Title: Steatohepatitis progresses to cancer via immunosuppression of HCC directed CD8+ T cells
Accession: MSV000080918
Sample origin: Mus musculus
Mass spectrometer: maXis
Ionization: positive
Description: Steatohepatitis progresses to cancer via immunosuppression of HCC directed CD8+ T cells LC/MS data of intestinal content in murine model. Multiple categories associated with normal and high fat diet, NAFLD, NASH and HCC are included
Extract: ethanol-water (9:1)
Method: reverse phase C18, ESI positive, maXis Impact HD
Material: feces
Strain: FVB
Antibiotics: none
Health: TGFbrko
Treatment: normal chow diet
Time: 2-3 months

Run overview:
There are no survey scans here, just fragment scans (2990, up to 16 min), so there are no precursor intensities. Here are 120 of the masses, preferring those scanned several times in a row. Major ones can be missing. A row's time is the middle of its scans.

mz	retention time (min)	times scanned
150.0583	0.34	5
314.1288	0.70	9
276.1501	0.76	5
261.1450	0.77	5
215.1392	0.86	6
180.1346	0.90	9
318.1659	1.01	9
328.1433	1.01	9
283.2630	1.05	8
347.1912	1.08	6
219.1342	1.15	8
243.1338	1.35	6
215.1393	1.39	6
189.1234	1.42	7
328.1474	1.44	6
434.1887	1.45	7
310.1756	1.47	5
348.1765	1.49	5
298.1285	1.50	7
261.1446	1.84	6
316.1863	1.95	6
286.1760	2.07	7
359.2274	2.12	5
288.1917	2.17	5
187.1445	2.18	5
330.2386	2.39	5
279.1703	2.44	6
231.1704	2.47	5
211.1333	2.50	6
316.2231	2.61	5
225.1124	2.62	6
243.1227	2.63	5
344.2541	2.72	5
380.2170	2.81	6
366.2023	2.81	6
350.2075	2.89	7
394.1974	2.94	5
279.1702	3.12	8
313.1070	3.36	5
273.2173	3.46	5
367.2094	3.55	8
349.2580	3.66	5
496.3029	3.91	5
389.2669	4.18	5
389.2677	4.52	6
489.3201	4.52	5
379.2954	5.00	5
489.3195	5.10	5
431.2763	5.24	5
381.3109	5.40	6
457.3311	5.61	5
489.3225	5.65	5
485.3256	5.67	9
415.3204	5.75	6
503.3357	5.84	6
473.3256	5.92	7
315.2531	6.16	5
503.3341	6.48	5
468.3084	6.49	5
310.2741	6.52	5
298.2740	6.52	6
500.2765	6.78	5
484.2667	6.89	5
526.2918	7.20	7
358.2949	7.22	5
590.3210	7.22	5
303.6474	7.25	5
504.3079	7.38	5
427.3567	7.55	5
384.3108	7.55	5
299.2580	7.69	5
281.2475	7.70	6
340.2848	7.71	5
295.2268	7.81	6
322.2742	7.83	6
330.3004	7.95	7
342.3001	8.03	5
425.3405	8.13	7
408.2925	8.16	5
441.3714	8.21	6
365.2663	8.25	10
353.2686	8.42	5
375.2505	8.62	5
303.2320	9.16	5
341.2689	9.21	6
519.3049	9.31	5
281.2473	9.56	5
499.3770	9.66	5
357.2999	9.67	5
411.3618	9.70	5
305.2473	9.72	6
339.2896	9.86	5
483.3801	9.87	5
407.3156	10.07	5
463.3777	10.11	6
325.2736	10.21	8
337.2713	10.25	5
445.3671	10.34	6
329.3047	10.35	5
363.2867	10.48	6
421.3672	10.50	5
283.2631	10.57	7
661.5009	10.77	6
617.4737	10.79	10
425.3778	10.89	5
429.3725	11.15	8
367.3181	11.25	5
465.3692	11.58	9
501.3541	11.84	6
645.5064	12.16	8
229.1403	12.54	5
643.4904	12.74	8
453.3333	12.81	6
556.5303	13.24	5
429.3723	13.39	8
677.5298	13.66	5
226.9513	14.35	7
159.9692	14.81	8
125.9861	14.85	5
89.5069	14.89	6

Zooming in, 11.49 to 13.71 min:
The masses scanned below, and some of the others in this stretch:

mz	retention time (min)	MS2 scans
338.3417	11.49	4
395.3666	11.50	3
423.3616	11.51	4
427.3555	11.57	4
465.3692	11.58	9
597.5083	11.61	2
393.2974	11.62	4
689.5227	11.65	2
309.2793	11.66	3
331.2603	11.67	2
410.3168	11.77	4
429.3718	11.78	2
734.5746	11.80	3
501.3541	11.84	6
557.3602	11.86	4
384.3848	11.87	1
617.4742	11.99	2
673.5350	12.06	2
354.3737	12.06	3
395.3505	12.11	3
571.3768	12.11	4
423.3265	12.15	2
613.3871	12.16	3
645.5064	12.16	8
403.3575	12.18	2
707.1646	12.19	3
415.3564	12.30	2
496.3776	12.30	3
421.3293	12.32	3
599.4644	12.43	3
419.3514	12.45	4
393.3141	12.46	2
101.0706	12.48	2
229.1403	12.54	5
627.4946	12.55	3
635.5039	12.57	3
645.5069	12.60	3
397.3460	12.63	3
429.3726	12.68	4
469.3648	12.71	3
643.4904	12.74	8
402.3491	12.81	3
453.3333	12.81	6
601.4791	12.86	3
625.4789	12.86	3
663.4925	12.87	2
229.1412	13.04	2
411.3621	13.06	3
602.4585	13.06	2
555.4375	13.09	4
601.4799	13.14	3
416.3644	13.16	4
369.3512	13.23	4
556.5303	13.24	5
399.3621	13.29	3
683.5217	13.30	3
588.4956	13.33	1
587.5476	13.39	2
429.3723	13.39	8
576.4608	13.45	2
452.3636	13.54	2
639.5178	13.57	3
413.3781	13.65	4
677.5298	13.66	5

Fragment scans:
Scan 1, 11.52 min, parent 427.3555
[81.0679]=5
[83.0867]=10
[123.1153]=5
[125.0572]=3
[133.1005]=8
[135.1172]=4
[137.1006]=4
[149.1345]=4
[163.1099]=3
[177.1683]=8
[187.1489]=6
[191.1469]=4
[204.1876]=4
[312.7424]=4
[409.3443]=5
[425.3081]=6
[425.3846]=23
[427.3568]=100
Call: Tentative composition C29H47O2+.

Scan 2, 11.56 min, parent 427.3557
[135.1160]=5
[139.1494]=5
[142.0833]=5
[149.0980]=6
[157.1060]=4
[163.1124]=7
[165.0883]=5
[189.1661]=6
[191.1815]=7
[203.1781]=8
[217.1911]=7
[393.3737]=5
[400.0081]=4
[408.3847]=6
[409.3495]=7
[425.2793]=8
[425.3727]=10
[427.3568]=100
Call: Tentative composition C29H47O2+. This scan alone may not settle the call.

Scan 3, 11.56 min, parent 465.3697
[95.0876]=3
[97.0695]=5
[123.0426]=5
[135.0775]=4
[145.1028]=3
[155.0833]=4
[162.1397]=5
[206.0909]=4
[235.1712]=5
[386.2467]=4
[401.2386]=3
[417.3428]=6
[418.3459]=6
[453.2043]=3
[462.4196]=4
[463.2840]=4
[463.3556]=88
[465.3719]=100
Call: Tentative composition C30H50NaO2+.

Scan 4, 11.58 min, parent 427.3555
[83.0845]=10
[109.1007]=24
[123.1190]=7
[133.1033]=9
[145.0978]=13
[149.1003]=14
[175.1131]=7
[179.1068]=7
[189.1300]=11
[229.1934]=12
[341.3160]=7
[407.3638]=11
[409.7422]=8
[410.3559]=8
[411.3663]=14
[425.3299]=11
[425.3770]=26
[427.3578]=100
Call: Tentative composition C29H47O2+. This scan alone may not settle the call.

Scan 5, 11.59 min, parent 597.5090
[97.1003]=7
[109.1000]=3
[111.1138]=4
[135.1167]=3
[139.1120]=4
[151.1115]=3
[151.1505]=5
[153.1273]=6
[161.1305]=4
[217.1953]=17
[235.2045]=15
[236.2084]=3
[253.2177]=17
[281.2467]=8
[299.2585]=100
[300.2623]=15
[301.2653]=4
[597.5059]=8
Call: Tentative composition C36H69O6+. Confidence 0.81.
Annotated peaks:
- 97.1003: C7H13+
- 153.1273: C10H17O+
- 217.1953: C16H25+
- 235.2045: C16H27O+
- 253.2177: C16H29O2+
- 281.2467: C18H33O2+
- 299.2585: C18H35O3+
- 597.5059: C36H69O6+ (precursor)

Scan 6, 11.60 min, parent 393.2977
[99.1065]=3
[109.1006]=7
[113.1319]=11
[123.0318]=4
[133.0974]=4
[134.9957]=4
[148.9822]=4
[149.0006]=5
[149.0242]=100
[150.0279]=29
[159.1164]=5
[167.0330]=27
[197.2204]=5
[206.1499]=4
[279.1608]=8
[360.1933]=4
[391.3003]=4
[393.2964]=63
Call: By mass alone: 159.1164 C12H15+, 113.1319 C8H17+, 109.1006 C8H13+. No formula scored well. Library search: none.

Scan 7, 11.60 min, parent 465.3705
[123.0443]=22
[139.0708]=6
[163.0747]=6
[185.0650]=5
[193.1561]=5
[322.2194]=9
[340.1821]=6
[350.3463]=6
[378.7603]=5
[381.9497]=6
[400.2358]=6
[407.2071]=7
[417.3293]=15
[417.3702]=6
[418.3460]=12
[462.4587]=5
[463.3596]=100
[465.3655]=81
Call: By mass alone: 123.0443 C7H7O2+. Ranked ion formulas (unconfirmed): C32H49O2+, score 0.09. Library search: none.

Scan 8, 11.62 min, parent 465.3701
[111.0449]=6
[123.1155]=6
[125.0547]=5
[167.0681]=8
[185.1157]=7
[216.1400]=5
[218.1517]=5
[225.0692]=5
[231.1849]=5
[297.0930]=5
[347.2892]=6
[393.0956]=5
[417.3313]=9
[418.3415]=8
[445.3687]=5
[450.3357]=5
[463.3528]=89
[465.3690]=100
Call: Tentative composition C30H50NaO2+. Another ion of the same compound would help confirm this.

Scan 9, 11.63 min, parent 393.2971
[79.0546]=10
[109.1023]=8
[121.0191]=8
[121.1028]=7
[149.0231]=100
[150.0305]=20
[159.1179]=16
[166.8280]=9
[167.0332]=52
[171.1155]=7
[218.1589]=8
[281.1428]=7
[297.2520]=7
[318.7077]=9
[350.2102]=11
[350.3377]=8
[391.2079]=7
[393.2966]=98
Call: Tentative composition C22H42NaO4+.

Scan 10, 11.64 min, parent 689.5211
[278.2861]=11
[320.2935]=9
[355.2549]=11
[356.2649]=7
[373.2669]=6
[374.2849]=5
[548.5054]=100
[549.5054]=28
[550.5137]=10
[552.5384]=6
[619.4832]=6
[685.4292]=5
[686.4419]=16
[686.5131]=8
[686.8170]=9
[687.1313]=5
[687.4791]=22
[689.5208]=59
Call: Tentative composition C37H74N2O7P+. Confidence 0.63.
Annotated peaks:
- 320.2935: C21H38NO+
- 374.2849: C27H36N+
- 548.5054: C35H66NO3+
- 619.4832: C33H68N2O6P+ loss of C4H6O
- 689.5208: C37H74N2O7P+ (precursor)

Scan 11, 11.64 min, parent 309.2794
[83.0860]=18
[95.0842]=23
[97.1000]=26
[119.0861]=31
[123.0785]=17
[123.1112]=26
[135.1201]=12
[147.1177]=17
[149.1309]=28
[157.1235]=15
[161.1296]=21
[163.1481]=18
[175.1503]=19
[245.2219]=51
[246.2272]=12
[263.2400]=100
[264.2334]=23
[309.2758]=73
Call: By mass alone: 163.1481 C12H19+, 83.0860 C6H11+. No formula scored well. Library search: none.

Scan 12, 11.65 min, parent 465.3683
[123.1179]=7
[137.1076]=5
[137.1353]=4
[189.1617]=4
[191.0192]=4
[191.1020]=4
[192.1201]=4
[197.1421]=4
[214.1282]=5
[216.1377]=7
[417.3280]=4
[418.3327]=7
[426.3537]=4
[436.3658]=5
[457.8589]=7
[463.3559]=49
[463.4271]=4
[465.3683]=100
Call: By mass alone: 137.1076 C8H13N2+. No formula scored well. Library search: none.

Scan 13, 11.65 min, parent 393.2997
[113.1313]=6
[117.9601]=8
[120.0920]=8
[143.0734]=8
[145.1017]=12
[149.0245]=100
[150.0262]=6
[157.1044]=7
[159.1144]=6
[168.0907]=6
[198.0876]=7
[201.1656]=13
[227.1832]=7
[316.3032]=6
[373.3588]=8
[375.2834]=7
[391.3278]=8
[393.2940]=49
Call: Tentative composition C24H41O4+.

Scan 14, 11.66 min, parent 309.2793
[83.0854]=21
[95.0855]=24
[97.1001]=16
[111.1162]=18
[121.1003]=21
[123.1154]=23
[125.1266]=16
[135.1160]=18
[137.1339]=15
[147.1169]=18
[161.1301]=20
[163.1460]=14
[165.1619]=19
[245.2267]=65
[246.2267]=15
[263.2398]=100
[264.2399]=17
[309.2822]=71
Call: By mass alone: 121.1003 C9H13+, 111.1162 C8H15+, 95.0855 C7H11+, 83.0854 C6H11+. No formula scored well. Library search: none.

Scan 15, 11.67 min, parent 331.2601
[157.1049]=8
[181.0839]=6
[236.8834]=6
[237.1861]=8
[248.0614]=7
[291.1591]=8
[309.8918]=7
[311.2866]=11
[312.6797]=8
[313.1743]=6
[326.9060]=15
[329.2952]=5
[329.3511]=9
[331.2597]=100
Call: Composition C20H36NaO2+; not identified further. Another ion of the same compound would help confirm this.

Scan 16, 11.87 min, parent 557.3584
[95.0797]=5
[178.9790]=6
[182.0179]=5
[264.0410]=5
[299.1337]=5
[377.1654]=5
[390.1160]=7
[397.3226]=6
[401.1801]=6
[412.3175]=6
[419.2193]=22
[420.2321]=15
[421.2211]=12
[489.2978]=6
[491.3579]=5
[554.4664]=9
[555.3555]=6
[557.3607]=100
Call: Neutral losses: C5H8 to 489.2978. No formula scored well. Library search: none.

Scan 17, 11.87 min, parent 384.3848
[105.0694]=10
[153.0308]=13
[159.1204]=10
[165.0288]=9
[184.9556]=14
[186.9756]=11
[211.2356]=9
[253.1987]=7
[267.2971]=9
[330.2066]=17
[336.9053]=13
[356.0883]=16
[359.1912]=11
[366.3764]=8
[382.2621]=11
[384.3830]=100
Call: Tentative composition C24H50NO2+. This scan alone may not settle the call.

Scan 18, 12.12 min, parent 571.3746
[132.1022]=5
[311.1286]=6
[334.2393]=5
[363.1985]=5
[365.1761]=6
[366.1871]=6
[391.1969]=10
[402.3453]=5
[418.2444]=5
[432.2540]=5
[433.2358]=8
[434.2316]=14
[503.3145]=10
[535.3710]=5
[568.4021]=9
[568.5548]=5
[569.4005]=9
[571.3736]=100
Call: Neutral losses: C5H8 to 503.3145. By mass alone: 132.1022 C6H14NO2+. No formula scored well. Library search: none.

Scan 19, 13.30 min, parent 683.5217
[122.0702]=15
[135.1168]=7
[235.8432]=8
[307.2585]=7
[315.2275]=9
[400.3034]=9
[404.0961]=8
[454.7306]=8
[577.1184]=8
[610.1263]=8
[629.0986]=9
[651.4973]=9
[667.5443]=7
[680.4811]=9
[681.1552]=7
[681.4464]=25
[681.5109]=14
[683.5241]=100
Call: Tentative composition C43H71O6+. This scan alone may not settle the call.

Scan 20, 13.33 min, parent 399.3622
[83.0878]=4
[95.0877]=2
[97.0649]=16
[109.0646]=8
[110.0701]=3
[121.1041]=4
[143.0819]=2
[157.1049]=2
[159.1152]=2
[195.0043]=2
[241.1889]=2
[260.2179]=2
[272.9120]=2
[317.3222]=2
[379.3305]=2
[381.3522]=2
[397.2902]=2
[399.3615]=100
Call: Likely formula C28H46O ([M+H]+, ion C28H47O+).

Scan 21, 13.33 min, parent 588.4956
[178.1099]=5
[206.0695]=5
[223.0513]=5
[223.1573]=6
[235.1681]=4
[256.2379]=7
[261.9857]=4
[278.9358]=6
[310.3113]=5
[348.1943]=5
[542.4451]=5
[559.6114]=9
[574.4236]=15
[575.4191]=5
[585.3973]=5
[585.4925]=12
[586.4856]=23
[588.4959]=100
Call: Tentative composition C35H67NNaO4+. Another ion of the same compound would help confirm this.

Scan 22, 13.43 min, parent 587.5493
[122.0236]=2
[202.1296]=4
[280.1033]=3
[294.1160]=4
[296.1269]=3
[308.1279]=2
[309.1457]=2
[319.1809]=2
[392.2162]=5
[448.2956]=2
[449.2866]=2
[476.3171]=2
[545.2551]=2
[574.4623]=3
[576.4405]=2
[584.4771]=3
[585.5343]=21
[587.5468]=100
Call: Composition C36H72N2NaO2+; not identified further. Another ion of the same compound would help confirm this.

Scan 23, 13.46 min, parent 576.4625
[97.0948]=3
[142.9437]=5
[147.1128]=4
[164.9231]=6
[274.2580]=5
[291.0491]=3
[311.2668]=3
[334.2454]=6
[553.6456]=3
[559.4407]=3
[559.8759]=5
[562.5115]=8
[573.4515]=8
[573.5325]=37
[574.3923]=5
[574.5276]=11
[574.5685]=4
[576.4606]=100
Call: Tentative composition C33H63NNaO5+. Another ion of the same compound would help confirm this.

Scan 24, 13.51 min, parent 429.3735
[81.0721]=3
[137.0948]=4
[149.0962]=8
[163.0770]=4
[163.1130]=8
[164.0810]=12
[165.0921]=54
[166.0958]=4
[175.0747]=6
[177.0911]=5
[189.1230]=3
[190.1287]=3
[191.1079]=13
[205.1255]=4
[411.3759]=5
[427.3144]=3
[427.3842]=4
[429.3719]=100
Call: Tentative composition C29H49O2+.

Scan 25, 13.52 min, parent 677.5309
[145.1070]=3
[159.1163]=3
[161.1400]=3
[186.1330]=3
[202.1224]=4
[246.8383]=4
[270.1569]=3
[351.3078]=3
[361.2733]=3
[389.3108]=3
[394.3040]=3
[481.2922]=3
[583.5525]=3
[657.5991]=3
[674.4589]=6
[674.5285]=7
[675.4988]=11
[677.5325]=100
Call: By mass alone: 161.1400 C6H17N4O+, 159.1163 C12H15+. No formula scored well. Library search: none.

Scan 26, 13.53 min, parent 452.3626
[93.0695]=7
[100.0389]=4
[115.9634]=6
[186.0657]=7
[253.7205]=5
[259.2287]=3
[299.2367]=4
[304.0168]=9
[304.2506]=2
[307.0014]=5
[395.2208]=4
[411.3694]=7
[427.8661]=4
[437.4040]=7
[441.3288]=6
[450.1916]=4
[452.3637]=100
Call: By mass alone: 100.0389 C4H6NO2+, 93.0695 C7H9+. No formula scored well. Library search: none.

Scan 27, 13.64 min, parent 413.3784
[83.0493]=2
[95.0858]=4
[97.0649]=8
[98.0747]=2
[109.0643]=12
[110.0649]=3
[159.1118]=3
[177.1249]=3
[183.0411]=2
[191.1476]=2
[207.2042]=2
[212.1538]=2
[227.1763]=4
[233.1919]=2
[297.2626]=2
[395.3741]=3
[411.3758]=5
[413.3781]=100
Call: Tentative composition C29H49O+.

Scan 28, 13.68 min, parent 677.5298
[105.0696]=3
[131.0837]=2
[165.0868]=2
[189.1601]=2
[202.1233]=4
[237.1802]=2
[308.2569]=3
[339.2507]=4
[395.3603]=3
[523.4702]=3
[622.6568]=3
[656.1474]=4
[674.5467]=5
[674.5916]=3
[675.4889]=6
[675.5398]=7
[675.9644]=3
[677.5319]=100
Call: By mass alone: 105.0696 C8H9+. No formula scored well. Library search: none.

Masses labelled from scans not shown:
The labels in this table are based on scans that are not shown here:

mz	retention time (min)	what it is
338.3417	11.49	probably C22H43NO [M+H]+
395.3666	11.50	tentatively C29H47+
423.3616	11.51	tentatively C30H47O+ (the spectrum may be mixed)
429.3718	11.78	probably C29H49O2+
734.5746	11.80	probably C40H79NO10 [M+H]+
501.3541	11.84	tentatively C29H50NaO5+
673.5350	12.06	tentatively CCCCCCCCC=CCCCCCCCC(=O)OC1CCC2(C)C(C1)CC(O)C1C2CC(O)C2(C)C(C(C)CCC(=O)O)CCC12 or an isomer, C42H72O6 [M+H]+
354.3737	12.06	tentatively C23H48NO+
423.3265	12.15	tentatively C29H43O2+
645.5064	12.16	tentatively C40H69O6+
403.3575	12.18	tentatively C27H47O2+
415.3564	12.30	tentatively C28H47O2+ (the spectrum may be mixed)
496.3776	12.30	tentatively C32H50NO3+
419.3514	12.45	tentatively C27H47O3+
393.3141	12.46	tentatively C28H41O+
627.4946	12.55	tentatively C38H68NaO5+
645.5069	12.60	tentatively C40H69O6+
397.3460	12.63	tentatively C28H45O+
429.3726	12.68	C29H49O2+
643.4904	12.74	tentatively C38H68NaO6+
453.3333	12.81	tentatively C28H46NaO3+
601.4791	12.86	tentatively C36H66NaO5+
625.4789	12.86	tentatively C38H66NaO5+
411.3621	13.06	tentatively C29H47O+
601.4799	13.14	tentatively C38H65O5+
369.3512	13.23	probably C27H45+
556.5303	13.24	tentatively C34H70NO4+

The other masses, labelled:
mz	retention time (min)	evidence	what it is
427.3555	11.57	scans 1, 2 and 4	tentatively C29H47O2+
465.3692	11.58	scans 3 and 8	tentatively C30H50NaO2+
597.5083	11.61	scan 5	tentatively C36H69O6+
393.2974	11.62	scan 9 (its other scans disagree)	tentatively C22H42NaO4+
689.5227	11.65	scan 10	tentatively C37H74N2O7P+
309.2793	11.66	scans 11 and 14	unassigned
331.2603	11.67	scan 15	probably C20H36NaO2+
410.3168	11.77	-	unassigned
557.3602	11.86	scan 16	unassigned
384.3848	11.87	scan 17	tentatively C24H50NO2+
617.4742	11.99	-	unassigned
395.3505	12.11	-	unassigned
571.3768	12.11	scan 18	unassigned
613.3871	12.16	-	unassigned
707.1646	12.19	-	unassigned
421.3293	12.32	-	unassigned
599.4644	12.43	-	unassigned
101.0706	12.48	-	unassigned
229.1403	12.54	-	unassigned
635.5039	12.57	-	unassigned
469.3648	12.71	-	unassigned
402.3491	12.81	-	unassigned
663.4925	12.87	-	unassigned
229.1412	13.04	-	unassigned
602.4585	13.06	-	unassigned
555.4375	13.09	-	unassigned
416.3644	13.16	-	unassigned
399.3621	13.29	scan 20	probably C28H46O [M+H]+
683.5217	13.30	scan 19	tentatively C43H71O6+
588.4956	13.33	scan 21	tentatively C35H67NNaO4+
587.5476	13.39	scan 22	probably C36H72N2NaO2+
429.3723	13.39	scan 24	tentatively C29H49O2+
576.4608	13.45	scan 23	tentatively C33H63NNaO5+
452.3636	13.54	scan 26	unassigned
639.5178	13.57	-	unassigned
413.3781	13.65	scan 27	tentatively C29H49O+
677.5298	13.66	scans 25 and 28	unassigned